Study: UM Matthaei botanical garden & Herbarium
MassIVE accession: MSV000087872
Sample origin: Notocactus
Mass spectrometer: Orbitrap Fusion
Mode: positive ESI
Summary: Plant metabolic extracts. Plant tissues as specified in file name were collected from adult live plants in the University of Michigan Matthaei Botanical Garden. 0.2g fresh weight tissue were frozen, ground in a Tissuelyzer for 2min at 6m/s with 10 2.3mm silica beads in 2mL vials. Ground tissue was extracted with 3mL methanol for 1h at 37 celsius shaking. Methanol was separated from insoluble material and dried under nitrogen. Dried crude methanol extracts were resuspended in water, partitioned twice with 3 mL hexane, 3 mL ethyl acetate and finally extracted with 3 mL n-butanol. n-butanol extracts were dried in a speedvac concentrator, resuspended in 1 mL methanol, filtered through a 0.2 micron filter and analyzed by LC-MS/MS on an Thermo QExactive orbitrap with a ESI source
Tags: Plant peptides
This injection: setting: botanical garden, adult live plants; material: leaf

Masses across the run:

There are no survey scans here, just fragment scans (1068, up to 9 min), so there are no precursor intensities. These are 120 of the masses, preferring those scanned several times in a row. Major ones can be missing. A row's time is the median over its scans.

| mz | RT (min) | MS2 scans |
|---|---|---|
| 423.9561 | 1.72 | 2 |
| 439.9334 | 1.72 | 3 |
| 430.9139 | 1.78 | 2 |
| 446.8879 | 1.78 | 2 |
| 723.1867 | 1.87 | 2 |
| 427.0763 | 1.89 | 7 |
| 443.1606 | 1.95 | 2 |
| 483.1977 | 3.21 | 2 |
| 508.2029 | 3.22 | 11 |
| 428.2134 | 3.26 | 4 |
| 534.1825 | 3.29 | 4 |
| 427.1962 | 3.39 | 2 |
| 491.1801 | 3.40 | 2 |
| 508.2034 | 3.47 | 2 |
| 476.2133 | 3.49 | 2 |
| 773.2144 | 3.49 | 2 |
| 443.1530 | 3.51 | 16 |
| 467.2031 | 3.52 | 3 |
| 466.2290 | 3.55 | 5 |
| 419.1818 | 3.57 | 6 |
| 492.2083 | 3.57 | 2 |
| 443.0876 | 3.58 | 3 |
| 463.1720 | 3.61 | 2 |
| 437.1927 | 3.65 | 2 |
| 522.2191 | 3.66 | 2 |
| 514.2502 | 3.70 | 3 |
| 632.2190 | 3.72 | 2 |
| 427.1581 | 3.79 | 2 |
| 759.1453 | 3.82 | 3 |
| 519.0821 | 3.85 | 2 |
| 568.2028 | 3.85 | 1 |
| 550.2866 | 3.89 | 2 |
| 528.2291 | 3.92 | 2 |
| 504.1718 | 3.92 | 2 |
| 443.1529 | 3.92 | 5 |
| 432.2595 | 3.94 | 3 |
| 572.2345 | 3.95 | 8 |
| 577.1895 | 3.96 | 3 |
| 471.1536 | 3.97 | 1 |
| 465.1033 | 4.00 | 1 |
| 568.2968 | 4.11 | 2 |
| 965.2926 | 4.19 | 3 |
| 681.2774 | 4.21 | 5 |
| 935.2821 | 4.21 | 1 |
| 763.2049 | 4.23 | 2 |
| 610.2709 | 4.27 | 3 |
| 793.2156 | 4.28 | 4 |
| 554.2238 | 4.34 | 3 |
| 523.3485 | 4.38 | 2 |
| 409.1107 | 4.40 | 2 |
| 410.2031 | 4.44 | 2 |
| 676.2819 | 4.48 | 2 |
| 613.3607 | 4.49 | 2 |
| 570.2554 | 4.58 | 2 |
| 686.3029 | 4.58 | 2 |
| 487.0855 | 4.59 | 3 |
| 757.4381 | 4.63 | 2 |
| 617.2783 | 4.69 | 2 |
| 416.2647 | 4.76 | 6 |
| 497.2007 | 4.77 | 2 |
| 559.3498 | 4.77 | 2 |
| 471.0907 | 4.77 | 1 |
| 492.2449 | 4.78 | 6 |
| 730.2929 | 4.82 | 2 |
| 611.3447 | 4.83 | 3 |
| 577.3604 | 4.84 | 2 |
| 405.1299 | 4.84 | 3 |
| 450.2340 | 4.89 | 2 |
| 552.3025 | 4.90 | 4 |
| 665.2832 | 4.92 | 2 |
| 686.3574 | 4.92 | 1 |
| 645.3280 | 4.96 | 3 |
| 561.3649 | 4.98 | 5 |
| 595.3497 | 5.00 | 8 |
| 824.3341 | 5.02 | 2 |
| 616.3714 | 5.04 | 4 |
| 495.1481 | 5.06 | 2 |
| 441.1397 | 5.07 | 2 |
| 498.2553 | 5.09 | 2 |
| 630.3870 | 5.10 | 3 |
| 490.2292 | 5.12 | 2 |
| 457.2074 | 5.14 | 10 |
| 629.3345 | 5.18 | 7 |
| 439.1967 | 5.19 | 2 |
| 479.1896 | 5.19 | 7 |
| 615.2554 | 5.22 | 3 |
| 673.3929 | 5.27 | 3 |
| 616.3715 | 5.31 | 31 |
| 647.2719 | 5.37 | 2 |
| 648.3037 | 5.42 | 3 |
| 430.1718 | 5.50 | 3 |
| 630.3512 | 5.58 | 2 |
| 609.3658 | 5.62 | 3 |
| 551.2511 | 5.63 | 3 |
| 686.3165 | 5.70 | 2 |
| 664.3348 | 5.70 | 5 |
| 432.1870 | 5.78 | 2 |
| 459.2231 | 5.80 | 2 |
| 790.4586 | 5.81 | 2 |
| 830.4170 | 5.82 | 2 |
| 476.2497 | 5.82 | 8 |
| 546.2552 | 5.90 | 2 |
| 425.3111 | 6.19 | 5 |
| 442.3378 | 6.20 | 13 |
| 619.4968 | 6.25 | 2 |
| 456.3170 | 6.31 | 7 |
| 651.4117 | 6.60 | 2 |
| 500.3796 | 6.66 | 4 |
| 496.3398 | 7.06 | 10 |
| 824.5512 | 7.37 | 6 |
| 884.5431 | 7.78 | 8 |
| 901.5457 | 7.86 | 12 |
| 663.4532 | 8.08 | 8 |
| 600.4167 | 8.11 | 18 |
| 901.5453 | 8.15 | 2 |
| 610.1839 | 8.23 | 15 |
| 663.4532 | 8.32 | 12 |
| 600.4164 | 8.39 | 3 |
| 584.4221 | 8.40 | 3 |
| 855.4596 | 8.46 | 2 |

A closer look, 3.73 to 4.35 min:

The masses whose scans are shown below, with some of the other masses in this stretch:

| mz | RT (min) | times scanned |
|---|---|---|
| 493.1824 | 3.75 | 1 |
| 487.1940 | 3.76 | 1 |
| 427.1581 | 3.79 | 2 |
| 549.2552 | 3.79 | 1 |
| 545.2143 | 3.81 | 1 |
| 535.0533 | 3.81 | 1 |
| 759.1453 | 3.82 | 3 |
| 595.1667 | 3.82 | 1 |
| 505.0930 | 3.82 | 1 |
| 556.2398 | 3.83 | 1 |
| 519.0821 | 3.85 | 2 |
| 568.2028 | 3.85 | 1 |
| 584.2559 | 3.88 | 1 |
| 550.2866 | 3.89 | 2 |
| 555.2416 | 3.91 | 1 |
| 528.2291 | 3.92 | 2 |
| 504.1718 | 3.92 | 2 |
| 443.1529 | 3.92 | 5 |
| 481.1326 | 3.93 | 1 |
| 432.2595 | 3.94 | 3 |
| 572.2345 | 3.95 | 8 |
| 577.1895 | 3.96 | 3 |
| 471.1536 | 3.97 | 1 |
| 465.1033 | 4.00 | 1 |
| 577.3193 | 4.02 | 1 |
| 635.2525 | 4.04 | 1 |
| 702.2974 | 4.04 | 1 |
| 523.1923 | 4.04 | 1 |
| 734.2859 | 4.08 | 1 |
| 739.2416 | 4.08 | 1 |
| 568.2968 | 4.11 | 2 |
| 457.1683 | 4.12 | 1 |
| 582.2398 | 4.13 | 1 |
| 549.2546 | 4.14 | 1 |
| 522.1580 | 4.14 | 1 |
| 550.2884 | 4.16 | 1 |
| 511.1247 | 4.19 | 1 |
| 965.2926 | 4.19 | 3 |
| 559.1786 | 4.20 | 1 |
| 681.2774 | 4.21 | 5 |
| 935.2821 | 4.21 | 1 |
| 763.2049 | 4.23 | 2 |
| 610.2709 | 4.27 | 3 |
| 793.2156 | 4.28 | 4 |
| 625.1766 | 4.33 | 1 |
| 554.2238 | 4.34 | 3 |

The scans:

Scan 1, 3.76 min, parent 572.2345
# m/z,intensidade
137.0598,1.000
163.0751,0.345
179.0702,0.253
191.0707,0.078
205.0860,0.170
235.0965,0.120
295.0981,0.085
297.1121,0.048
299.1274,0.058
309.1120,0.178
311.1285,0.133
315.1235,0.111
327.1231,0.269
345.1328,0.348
Ion C26H38NO13+, likely [M+NH4]+ of C26H34O13; structure open. (p = 1.00). Class: Lignan glycosides.
Peak assignments:
- 345.1328 C19H21O6+
- 315.1235 C18H19O5+
- 311.1285 C19H19O4+
- 309.1120 C19H17O4+
- 299.1274 C18H19O4+
- 297.1121 C18H17O4+
- 295.0981 C18H15O4+
- 235.0965 C13H15O4+
- 205.0860 C12H13O3+
- 191.0707 C11H11O3+
- 179.0702 C10H11O3+
- 163.0751 C10H11O2+
- 137.0598 C8H9O2+

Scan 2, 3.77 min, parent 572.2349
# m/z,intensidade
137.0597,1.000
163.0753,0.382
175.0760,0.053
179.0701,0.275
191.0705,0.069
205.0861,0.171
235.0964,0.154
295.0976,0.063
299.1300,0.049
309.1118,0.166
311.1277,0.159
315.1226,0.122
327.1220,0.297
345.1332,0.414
Ion C26H38NO13+, likely [M+NH4]+ of C26H34O13; structure open. (p = 0.99). Class: Lignan glycosides.
Peak assignments:
- 345.1332 C19H21O6+
- 315.1226 C18H19O5+
- 311.1277 C19H19O4+
- 309.1118 C19H17O4+
- 295.0976 C18H15O4+
- 235.0964 C13H15O4+
- 205.0861 C12H13O3+
- 191.0705 C11H11O3+
- 179.0701 C10H11O3+
- 175.0760 C11H11O2+
- 163.0753 C10H11O2+
- 137.0597 C8H9O2+

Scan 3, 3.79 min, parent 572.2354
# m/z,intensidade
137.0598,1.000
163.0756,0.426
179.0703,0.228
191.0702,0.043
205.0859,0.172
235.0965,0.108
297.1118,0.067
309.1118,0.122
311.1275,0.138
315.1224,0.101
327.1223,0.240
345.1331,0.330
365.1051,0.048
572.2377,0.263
Ion C26H38NO13+, likely [M+NH4]+ of C26H34O13; structure open. (p = 1.00). Class: Lignan glycosides.
Peak assignments:
- 572.2377 C26H38NO13+ precursor
- 345.1331 C19H21O6+
- 315.1224 C18H19O5+
- 311.1275 C19H19O4+
- 309.1118 C19H17O4+
- 297.1118 C18H17O4+
- 235.0965 C13H15O4+
- 205.0859 C12H13O3+
- 191.0702 C11H11O3+
- 179.0703 C10H11O3+
- 163.0756 C10H11O2+
- 137.0598 C8H9O2+

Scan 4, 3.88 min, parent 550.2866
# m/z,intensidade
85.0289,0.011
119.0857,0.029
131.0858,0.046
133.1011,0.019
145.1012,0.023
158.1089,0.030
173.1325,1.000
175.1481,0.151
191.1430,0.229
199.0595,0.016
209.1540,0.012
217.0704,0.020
Ion C25H44NO12+, likely [M+NH4]+ of C25H40O12; structure open. (p = 0.77).
Peak assignments:
- 191.1430 C13H19O+
- 175.1481 C13H19+
- 173.1325 C13H17+
- 131.0858 C10H11+

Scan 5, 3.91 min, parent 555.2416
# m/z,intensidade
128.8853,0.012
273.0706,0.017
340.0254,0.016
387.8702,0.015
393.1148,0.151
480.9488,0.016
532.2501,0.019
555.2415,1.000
Elutes with scan 4, and the two masses fit one molecule, C25H40O12, as [M+NH4]+ there and [M+Na]+ here. So this ion is probably C25H40NaO12+.
Peak assignments:
- 555.2415 C25H40NaO12+ precursor
- 532.2501 C25H40O12+•
- 393.1148 C17H22NaO9+

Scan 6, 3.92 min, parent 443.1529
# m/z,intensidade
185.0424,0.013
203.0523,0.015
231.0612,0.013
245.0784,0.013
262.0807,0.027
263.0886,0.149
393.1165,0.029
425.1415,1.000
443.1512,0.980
Mass differences fit H2O to 425.1415, C6H12O6 to 263.0886. Ranked ion formulas (unconfirmed): C18H28NaO11+, score 0.57; C22H21F2N4O4+, score 0.15. The first would be C18H28O11 as [M+Na]+. If C18H28NaO11+: assigned product ions: 425.1415 C18H26NaO10+, 263.0886 C12H16NaO5+. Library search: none.

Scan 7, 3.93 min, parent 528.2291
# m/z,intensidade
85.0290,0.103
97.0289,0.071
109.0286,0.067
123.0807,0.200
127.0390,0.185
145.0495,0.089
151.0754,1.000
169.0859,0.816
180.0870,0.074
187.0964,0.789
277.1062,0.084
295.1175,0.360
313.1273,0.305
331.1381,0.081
Ion C21H38NO14+, likely [M+NH4]+ of C21H34O14; structure open. (p = 0.99). Class: Prenol lipids.
Peak assignments:
- 331.1381 C15H23O8+
- 277.1062 C15H17O5+
- 187.0964 C9H15O4+
- 180.0870 C6H14NO5+
- 169.0859 C9H13O3+
- 151.0754 C9H11O2+
- 145.0495 C6H9O4+
- 127.0390 C6H7O3+
- 123.0807 C8H11O+
- 109.0286 C6H5O2+
- 97.0289 C5H5O2+
- 85.0290 C4H5O2+

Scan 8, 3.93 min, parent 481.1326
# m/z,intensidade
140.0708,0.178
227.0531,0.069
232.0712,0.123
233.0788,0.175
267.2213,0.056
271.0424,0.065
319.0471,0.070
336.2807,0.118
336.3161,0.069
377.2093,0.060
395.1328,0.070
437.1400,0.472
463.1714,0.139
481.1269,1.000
Mass differences fit C3H2O3 to 395.1328. By mass alone: 140.0708 C7H10NO2+. No confident formula. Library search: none.

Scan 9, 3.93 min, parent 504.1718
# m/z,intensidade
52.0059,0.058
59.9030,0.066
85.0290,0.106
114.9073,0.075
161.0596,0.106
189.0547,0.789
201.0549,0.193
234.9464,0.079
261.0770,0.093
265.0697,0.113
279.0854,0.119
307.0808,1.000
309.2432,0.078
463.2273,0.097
Ion C21H30NO13+, likely [M+NH4]+ of C21H26O13; structure open. (p = 0.96).
Peak assignments:
- 307.0808 C15H15O7+
- 279.0854 C14H15O6+
- 265.0697 C13H13O6+
- 261.0770 C14H13O5+
- 201.0549 C12H9O3+
- 189.0547 C11H9O3+
- 161.0596 C10H9O2+
- 85.0290 C4H5O2+

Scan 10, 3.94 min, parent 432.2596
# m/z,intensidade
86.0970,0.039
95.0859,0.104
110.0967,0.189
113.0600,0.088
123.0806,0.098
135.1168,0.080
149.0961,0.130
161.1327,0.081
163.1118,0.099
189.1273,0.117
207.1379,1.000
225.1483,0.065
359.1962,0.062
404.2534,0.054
Ion C21H38NO8+, likely [M+NH4]+ of C21H34O8; structure open. (p = 0.93).
Peak assignments:
- 225.1483 C13H21O3+
- 207.1379 C13H19O2+
- 189.1273 C13H17O+
- 163.1118 C11H15O+
- 161.1327 C12H17+
- 149.0961 C10H13O+
- 135.1168 C10H15+
- 123.0806 C8H11O+
- 113.0600 C6H9O2+
- 95.0859 C7H11+

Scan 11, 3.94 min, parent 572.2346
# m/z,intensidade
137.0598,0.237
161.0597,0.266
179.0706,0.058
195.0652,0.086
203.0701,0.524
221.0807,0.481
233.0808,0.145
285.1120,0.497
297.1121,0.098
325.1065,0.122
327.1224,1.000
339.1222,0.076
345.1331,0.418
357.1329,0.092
Ion C26H38NO13+, likely [M+NH4]+ of C26H34O13; structure open. (p = 1.00).
Peak assignments:
- 345.1331 C19H21O6+
- 297.1121 C18H17O4+
- 285.1120 C17H17O4+
- 233.0808 C13H13O4+
- 221.0807 C12H13O4+
- 203.0701 C12H11O3+
- 195.0652 C10H11O4+
- 179.0706 C10H11O3+
- 161.0597 C10H9O2+
- 137.0598 C8H9O2+

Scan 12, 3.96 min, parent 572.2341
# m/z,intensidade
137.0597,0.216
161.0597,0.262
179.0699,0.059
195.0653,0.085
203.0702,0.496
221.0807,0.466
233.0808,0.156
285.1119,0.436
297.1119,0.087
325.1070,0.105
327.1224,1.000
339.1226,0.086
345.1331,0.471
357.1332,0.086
Ion C26H38NO13+, likely [M+NH4]+ of C26H34O13; structure open. (p = 1.00).
Peak assignments:
- 345.1331 C19H21O6+
- 297.1119 C18H17O4+
- 285.1119 C17H17O4+
- 233.0808 C13H13O4+
- 221.0807 C12H13O4+
- 203.0702 C12H11O3+
- 195.0653 C10H11O4+
- 179.0699 C10H11O3+
- 161.0597 C10H9O2+
- 137.0597 C8H9O2+

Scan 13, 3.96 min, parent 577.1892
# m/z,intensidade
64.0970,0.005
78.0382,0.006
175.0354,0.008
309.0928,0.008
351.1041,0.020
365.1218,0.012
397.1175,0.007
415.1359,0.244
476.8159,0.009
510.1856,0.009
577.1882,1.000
Elutes with scan 1, and the two masses fit one molecule, C26H34O13, as [M+NH4]+ there and [M+Na]+ here. So this ion is probably C26H34NaO13+.
Peak assignments:
- 577.1882 C26H34NaO13+ precursor
- 415.1359 C20H24NaO8+
- 351.1041 C15H20NaO8+

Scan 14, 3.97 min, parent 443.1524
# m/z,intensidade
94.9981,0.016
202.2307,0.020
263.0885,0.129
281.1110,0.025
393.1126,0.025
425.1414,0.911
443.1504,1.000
Mass differences fit H2O to 425.1414, C6H12O6 to 263.0885. No confident formula. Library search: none.

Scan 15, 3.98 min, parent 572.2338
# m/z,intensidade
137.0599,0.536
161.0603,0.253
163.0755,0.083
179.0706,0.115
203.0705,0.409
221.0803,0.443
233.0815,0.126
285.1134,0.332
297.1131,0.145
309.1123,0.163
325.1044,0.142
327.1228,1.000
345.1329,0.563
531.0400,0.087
Ion C26H38NO13+, likely [M+NH4]+ of C26H34O13; structure open. (p = 0.98).
Peak assignments:
- 345.1329 C19H21O6+
- 309.1123 C19H17O4+
- 297.1131 C18H17O4+
- 285.1134 C17H17O4+
- 233.0815 C13H13O4+
- 221.0803 C12H13O4+
- 203.0705 C12H11O3+
- 179.0706 C10H11O3+
- 163.0755 C10H11O2+
- 161.0603 C10H9O2+
- 137.0599 C8H9O2+

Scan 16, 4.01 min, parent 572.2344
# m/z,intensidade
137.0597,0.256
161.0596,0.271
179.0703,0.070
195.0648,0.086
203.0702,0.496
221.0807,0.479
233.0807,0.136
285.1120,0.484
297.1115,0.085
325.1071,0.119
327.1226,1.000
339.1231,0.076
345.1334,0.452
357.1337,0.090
Ion C26H38NO13+, likely [M+NH4]+ of C26H34O13; structure open. (p = 1.00).
Peak assignments:
- 345.1334 C19H21O6+
- 297.1115 C18H17O4+
- 285.1120 C17H17O4+
- 233.0807 C13H13O4+
- 221.0807 C12H13O4+
- 203.0702 C12H11O3+
- 195.0648 C10H11O4+
- 179.0703 C10H11O3+
- 161.0596 C10H9O2+
- 137.0597 C8H9O2+

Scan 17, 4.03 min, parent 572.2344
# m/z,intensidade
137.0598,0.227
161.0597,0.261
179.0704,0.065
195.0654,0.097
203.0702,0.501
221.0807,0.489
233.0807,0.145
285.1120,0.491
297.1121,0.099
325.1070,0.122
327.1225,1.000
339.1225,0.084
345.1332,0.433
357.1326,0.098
Ion C26H38NO13+, likely [M+NH4]+ of C26H34O13; structure open. (p = 1.00).
Peak assignments:
- 345.1332 C19H21O6+
- 297.1121 C18H17O4+
- 285.1120 C17H17O4+
- 233.0807 C13H13O4+
- 221.0807 C12H13O4+
- 203.0702 C12H11O3+
- 195.0654 C10H11O4+
- 179.0704 C10H11O3+
- 161.0597 C10H9O2+
- 137.0598 C8H9O2+

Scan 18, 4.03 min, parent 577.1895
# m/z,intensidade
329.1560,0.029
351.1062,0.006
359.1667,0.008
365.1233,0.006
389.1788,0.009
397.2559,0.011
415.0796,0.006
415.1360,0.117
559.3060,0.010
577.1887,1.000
This mass peaks at the same time as that of scan 1, and the two masses fit one molecule, C26H34O13, as [M+NH4]+ there and [M+Na]+ here. So this ion is probably C26H34NaO13+.
Peak assignments:
- 577.1887 C26H34NaO13+ precursor
- 415.1360 C20H24NaO8+
- 365.1233 C18H21O8+
- 359.1667 C15H28NaO8+
- 329.1560 C14H26NaO7+

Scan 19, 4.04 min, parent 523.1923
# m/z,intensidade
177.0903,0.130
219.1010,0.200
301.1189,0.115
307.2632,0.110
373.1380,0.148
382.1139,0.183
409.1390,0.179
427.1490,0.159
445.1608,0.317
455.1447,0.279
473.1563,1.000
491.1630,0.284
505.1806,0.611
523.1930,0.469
Ion formula probably C24H31N2O11+. This ion alone may not settle the call. (p = 0.51).
Peak assignments:
- 523.1930 C24H31N2O11+ precursor
- 505.1806 C24H29N2O10+
- 473.1563 C23H25N2O9+
- 455.1447 C23H23N2O8+
- 445.1608 C22H25N2O8+
- 427.1490 C22H23N2O7+
- 409.1390 C22H21N2O6+
- 382.1139 C17H20NO9+
- 373.1380 C19H21N2O6+
- 301.1189 C16H17N2O4+
- 219.1010 C13H15O3+
- 177.0903 C11H13O2+

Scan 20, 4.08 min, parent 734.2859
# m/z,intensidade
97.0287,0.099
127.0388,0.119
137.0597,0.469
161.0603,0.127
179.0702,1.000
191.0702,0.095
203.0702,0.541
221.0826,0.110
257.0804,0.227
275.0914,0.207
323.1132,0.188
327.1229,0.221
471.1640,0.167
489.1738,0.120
Ion formula probably C32H48NO18+. (p = 0.61).
Peak assignments:
- 327.1229 C19H19O5+
- 323.1132 C16H19O7+
- 275.0914 C15H15O5+
- 257.0804 C15H13O4+
- 203.0702 C12H11O3+
- 191.0702 C11H11O3+
- 179.0702 C10H11O3+
- 161.0603 C10H9O2+
- 137.0597 C8H9O2+
- 127.0388 C6H7O3+
- 97.0287 C5H5O2+

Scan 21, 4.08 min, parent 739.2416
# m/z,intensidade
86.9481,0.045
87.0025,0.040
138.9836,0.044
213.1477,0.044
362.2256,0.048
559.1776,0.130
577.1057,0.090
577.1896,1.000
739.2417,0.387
Ion formula probably C32H44NaO18+. (p = 0.74).
Peak assignments:
- 739.2417 C32H44NaO18+ precursor
- 577.1896 C26H34NaO13+
- 577.1057 C22H25O18+
- 559.1776 C26H32NaO12+
- 213.1477 C12H21O3+

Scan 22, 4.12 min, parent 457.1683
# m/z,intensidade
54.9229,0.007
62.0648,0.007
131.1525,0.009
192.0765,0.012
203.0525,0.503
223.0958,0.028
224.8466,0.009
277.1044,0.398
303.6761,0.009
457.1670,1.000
Ion formula probably C19H30NaO11+. (p = 0.81).
Peak assignments:
- 457.1670 C19H30NaO11+ precursor
- 277.1044 C13H18NaO5+
- 223.0958 C12H15O4+
- 203.0525 C6H12NaO6+

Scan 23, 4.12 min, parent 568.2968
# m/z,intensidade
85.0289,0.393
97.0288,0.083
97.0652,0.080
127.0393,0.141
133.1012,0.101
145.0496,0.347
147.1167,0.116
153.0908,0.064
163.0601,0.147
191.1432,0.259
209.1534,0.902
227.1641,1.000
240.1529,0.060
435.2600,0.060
Ion C25H46NO13+, likely [M+NH4]+ of C25H42O13; structure open. (p = 0.98).
Peak assignments:
- 435.2600 C21H39O9+
- 227.1641 C13H23O3+
- 209.1534 C13H21O2+
- 191.1432 C13H19O+
- 163.0601 C6H11O5+
- 153.0908 C9H13O2+
- 147.1167 C11H15+
- 145.0496 C6H9O4+
- 133.1012 C10H13+
- 127.0393 C6H7O3+
- 97.0652 C6H9O+
- 97.0288 C5H5O2+
- 85.0289 C4H5O2+

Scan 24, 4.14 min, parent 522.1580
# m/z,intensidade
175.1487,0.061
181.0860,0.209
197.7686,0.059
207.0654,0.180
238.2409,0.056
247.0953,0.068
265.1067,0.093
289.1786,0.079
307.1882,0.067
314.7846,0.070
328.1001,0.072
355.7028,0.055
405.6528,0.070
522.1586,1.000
Ranked ion formulas (unconfirmed): C22H29NNaO12+, score 0.33. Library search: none.

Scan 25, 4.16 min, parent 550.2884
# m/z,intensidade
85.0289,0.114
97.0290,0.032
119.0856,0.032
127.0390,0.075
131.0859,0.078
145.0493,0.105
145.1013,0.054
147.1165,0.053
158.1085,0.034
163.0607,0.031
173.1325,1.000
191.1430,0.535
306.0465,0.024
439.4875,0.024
Ion C25H44NO12+, likely [M+NH4]+ of C25H40O12; structure open. (p = 0.76).
Peak assignments:
- 191.1430 C13H19O+
- 173.1325 C13H17+
- 147.1165 C11H15+
- 145.1013 C11H13+
- 145.0493 C6H9O4+
- 131.0859 C10H11+
- 127.0390 C6H7O3+
- 85.0289 C4H5O2+

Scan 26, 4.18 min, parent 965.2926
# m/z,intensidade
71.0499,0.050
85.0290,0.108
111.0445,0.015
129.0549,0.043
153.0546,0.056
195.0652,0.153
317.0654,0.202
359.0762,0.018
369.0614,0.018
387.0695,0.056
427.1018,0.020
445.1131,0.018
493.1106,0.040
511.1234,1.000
Ion C44H53O24+, likely [M+H]+ of C44H52O24; structure open. (p = 0.90).
Peak assignments:
- 511.1234 C26H23O11+
- 387.0695 C19H15O9+
- 317.0654 C16H13O7+
- 195.0652 C10H11O4+
- 153.0546 C8H9O3+
- 129.0549 C6H9O3+
- 85.0290 C4H5O2+
- 71.0499 C4H7O+

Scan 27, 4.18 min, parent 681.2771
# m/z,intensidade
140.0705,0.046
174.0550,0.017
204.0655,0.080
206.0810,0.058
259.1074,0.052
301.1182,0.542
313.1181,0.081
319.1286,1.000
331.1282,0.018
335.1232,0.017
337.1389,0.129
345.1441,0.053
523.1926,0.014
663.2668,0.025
Ranked ion formulas (unconfirmed): C34H41N4O11+, score 0.17. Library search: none.

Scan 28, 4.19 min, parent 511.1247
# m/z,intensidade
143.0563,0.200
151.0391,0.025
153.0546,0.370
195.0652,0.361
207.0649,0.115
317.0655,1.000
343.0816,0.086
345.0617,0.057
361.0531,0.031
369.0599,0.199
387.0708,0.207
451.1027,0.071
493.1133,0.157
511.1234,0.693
Ion formula probably C26H23O11+. This scan alone may not settle the call. (p = 0.79).
Peak assignments:
- 511.1234 C26H23O11+ precursor
- 493.1133 C26H21O10+
- 451.1027 C24H19O9+
- 387.0708 C19H15O9+
- 369.0599 C19H13O8+
- 345.0617 C17H13O8+
- 343.0816 C18H15O7+
- 317.0655 C16H13O7+
- 207.0649 C11H11O4+
- 195.0652 C10H11O4+
- 153.0546 C8H9O3+

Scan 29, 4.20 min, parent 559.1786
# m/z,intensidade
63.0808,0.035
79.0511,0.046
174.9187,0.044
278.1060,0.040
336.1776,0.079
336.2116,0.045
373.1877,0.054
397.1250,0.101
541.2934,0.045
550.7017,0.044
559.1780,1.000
Ion formula probably C26H32NaO12+.

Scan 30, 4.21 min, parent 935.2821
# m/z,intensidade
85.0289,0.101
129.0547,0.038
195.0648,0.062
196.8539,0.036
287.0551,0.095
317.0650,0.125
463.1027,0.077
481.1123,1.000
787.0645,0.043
Ion formula probably C43H51O23+. (p = 0.53).
Peak assignments:
- 481.1123 C25H21O10+
- 463.1027 C25H19O9+
- 317.0650 C16H13O7+
- 287.0551 C15H11O6+
- 195.0648 C10H11O4+
- 85.0289 C4H5O2+

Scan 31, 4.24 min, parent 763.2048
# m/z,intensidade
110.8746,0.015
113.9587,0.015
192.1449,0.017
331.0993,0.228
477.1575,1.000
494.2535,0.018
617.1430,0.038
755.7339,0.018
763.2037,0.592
Clitorin, CC1OC(OCC2OC(Oc3c(-c4ccc(O)cc4)oc4cc(O)cc(O)c4c3=O)C(OC3OC(C)C(O)C(O)C3O)C(O)C2O)C(O)C(O)C1O or a close isomer (C33H40O19, [M+Na]+). (p = 0.97). Class: Flavonoids.
Peak assignments:
- 763.2037 C33H40NaO19+ precursor
- 477.1575 C18H30NaO13+
- 331.0993 C12H20NaO9+
Structure candidates for C33H40O19 [M+Na]+, most likely first:
- Clitorin, CC1OC(OCC2OC(Oc3c(-c4ccc(O)cc4)oc4cc(O)cc(O)c4c3=O)C(OC3OC(C)C(O)C(O)C3O)C(O)C2O)C(O)C(O)C1O, p=22%
- CC1OC(OCC2OC(Oc3c(-c4ccc(O)cc4)oc4cc(O)cc(O)c4c3=O)C(O)C(OC3OC(C)C(O)C(O)C3O)C2O)C(O)C(O)C1O, p=9%
- other, p=69%

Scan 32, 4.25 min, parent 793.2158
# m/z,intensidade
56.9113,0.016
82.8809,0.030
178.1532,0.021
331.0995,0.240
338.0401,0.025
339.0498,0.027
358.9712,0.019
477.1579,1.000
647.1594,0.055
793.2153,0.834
Typhaneoside, COc1cc(-c2oc3cc(O)cc(O)c3c(=O)c2OC2OC(COC3OC(C)C(O)C(O)C3O)C(O)C(O)C2OC2OC(C)C(O)C(O)C2O)ccc1O or a close isomer (C34H42O20, [M+Na]+). (p = 1.00).
Peak assignments:
- 793.2153 C34H42NaO20+ precursor
- 647.1594 C28H32NaO16+
- 477.1579 C18H30NaO13+
- 331.0995 C12H20NaO9+

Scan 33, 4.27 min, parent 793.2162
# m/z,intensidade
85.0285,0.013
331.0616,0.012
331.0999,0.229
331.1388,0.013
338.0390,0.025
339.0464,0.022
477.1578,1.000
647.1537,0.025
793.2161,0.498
Typhaneoside, COc1cc(-c2oc3cc(O)cc(O)c3c(=O)c2OC2OC(COC3OC(C)C(O)C(O)C3O)C(O)C(O)C2OC2OC(C)C(O)C(O)C2O)ccc1O or a close isomer (C34H42O20, [M+Na]+). (p = 1.00). Class: Flavonoids.
Peak assignments:
- 793.2161 C34H42NaO20+ precursor
- 477.1578 C18H30NaO13+
- 331.0999 C12H20NaO9+

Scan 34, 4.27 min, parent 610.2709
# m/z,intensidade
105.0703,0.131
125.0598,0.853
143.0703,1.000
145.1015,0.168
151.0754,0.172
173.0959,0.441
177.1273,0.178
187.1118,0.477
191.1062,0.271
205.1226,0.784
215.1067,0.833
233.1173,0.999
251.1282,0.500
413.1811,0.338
Ion C26H44NO15+, likely [M+NH4]+ of C26H40O15; structure open. (p = 0.96).
Peak assignments:
- 413.1811 C20H29O9+
- 251.1282 C14H19O4+
- 233.1173 C14H17O3+
- 215.1067 C14H15O2+
- 205.1226 C13H17O2+
- 191.1062 C12H15O2+
- 187.1118 C13H15O+
- 177.1273 C12H17O+
- 173.0959 C12H13O+
- 151.0754 C9H11O2+
- 145.1015 C11H13+
- 143.0703 C7H11O3+
- 125.0598 C7H9O2+
- 105.0703 C8H9+

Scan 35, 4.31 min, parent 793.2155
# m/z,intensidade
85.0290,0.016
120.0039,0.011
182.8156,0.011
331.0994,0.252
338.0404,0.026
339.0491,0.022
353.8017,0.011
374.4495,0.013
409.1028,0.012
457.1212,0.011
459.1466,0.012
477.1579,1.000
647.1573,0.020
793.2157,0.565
Typhaneoside, COc1cc(-c2oc3cc(O)cc(O)c3c(=O)c2OC2OC(COC3OC(C)C(O)C(O)C3O)C(O)C(O)C2OC2OC(C)C(O)C(O)C2O)ccc1O or a close isomer (C34H42O20, [M+Na]+). (p = 1.00). Class: Flavonoids.
Peak assignments:
- 793.2157 C34H42NaO20+ precursor
- 477.1579 C18H30NaO13+
- 331.0994 C12H20NaO9+

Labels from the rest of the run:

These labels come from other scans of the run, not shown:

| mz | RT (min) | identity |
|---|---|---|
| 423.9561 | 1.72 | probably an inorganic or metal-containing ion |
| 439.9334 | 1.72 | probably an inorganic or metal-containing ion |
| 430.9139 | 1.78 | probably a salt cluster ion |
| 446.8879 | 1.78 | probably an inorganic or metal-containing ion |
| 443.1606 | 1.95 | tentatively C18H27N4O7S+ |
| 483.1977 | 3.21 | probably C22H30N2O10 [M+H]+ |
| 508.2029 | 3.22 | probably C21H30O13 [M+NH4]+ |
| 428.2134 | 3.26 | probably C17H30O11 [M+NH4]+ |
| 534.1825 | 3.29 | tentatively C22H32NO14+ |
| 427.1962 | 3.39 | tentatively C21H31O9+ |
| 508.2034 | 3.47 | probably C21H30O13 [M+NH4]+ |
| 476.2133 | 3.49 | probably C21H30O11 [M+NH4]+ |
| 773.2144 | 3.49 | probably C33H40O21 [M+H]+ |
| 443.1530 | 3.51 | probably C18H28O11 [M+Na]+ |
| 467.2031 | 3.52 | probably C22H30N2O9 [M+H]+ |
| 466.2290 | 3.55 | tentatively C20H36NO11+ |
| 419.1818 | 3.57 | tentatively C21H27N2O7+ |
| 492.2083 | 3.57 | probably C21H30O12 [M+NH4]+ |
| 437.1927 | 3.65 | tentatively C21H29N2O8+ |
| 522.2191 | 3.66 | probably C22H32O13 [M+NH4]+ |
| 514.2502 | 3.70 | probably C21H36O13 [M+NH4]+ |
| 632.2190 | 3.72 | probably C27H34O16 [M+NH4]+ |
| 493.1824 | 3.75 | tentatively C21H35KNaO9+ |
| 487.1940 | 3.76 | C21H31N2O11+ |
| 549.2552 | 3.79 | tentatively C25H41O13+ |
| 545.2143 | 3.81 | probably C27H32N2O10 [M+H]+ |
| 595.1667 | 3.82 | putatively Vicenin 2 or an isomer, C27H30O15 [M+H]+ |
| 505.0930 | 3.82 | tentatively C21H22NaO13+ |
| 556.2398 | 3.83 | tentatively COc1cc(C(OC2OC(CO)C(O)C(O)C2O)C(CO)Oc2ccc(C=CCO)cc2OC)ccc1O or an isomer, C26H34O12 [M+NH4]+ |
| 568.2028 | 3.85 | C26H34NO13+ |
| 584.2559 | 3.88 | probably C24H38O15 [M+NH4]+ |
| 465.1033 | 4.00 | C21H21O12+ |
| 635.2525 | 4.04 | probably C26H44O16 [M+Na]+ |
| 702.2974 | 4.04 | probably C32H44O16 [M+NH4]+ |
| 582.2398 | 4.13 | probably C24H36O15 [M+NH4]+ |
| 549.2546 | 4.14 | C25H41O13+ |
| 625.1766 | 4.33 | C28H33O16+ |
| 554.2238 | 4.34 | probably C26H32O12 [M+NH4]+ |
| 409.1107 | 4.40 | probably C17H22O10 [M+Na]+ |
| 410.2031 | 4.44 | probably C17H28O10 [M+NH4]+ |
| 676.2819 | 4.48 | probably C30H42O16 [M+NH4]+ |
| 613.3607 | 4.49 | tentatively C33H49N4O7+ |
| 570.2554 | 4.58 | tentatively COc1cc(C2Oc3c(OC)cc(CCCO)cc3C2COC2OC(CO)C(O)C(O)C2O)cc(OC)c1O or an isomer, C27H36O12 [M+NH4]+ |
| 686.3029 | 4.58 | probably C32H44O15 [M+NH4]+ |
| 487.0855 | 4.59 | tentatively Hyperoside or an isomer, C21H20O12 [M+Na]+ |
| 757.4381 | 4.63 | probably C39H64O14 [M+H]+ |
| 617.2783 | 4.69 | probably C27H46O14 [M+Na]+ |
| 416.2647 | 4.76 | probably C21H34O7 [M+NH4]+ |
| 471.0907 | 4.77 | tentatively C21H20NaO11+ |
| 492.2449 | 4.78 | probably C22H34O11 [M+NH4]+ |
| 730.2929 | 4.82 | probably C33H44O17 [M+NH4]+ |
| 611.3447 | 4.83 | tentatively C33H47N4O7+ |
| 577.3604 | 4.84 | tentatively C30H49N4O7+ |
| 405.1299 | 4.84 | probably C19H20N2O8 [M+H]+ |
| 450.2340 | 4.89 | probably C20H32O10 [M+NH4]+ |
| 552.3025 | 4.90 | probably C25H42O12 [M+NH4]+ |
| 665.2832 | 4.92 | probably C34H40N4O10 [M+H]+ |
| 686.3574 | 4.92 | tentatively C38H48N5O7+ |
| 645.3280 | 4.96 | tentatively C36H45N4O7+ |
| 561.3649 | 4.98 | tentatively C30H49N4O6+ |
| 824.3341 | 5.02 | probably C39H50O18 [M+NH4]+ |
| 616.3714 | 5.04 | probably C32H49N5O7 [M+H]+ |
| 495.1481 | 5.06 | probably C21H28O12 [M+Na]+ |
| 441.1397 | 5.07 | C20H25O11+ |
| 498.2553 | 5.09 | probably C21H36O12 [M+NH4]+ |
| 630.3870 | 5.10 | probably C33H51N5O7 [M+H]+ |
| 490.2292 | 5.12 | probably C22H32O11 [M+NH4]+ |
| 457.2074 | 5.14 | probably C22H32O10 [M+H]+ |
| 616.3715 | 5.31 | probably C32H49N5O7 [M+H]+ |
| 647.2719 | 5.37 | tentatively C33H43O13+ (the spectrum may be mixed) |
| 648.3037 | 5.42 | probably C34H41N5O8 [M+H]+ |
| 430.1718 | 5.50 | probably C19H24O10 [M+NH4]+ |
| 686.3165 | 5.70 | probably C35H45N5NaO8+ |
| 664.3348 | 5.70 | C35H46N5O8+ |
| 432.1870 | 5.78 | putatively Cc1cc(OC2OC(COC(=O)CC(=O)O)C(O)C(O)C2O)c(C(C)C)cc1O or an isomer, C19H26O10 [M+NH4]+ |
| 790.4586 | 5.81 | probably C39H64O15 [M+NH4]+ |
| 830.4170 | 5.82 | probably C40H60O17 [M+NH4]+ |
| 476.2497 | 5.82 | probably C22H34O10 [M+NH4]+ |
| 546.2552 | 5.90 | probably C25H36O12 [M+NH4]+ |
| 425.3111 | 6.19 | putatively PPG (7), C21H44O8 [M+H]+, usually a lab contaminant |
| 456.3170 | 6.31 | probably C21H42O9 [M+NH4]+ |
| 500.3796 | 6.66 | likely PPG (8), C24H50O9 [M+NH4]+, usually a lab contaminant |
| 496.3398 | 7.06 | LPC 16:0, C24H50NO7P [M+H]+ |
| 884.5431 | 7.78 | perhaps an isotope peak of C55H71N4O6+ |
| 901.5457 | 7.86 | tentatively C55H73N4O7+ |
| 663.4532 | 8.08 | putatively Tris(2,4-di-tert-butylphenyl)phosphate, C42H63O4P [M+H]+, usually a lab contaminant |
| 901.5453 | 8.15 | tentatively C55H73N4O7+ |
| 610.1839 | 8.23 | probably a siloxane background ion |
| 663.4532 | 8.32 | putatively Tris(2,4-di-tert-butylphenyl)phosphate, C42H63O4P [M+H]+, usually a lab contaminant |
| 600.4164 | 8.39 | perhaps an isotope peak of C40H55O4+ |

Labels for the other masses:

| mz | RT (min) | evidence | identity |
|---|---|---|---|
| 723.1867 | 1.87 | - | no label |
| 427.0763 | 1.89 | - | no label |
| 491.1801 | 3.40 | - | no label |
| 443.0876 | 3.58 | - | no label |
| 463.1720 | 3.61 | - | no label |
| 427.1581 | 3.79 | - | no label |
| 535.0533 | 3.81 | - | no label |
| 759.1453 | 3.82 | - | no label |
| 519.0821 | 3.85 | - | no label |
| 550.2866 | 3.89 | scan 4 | probably C25H40O12 [M+NH4]+ |
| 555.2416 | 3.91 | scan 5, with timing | probably [M+Na]+ of the molecule that gives 550.2866 (C25H40O12) |
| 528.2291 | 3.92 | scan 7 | probably C21H34O14 [M+NH4]+ |
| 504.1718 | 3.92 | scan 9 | probably C21H26O13 [M+NH4]+ |
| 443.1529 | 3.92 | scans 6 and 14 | no label |
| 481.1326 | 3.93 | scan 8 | no label |
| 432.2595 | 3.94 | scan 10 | probably C21H34O8 [M+NH4]+ |
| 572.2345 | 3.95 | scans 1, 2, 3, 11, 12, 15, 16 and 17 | probably C26H34O13 [M+NH4]+ |
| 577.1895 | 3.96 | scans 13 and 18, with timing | probably [M+Na]+ of the molecule that gives 572.2345 (C26H34O13) |
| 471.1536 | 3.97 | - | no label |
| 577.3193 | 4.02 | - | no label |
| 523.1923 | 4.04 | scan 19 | tentatively C24H31N2O11+ |
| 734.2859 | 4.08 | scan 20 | tentatively C32H48NO18+ |
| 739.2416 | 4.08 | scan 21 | tentatively C32H44NaO18+ |
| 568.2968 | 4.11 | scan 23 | probably C25H42O13 [M+NH4]+ |
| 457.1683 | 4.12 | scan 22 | tentatively C19H30NaO11+ |
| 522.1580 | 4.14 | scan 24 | no label |
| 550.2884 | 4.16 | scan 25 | probably C25H40O12 [M+NH4]+ |
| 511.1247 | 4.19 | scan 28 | tentatively C26H23O11+ |
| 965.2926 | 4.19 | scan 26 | probably C44H52O24 [M+H]+ |
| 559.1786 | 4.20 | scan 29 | tentatively C26H32NaO12+ |
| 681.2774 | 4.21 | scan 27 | no label |
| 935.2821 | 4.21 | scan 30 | tentatively C43H51O23+ |
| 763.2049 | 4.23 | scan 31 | Clitorin or an isomer, C33H40O19 [M+Na]+ |
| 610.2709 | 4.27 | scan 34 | probably C26H40O15 [M+NH4]+ |
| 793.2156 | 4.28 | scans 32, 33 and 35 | Typhaneoside or an isomer, C34H42O20 [M+Na]+ |
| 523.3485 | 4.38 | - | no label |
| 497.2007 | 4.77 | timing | probably [M+Na]+ of the molecule that gives 492.2449 (C22H34O11) |
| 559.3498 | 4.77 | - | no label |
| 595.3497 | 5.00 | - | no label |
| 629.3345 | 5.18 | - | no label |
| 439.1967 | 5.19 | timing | probably [M+H-H2O]+ of the molecule that gives 457.2074 (C22H32O10) |
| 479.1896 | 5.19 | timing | probably [M+Na]+ of the molecule that gives 457.2074 (C22H32O10) |
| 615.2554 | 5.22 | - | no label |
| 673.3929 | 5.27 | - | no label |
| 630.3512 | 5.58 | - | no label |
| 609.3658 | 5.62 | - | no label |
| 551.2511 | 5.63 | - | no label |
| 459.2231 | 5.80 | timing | probably [M+H]+ of the molecule that gives 476.2497 (C22H34O10) |
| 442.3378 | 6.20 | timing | probably [M+NH4]+ of the molecule that gives 425.3111 (putatively PPG (7)), usually a lab contaminant |
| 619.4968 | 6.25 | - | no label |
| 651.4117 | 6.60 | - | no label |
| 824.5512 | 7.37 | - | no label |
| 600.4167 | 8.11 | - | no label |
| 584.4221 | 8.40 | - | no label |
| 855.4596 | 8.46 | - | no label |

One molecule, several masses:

- At 3.89 min, 2 masses probably come from one molecule, C25H40O12: 550.2866 [M+NH4]+ and 555.2416 [M+Na]+.
- At 3.95 min, 2 masses probably come from one molecule, C26H34O13: 572.2345 [M+NH4]+ and 577.1895 [M+Na]+.
- At 4.78 min, 2 masses probably come from one molecule, C22H34O11: 492.2449 [M+NH4]+ and 497.2007 [M+Na]+.
- At 5.14 min, 3 masses probably come from one molecule, C22H32O10: 457.2074 [M+H]+, 479.1896 [M+Na]+ and 439.1967 [M+H-H2O]+.
- At 5.82 min, 2 masses probably come from one molecule, C22H34O10: 476.2497 [M+NH4]+ and 459.2231 [M+H]+.
- At 6.19 min, 2 masses probably come from one molecule, putatively PPG (7) (C21H44O8), usually a lab contaminant: 425.3111 [M+H]+ and 442.3378 [M+NH4]+.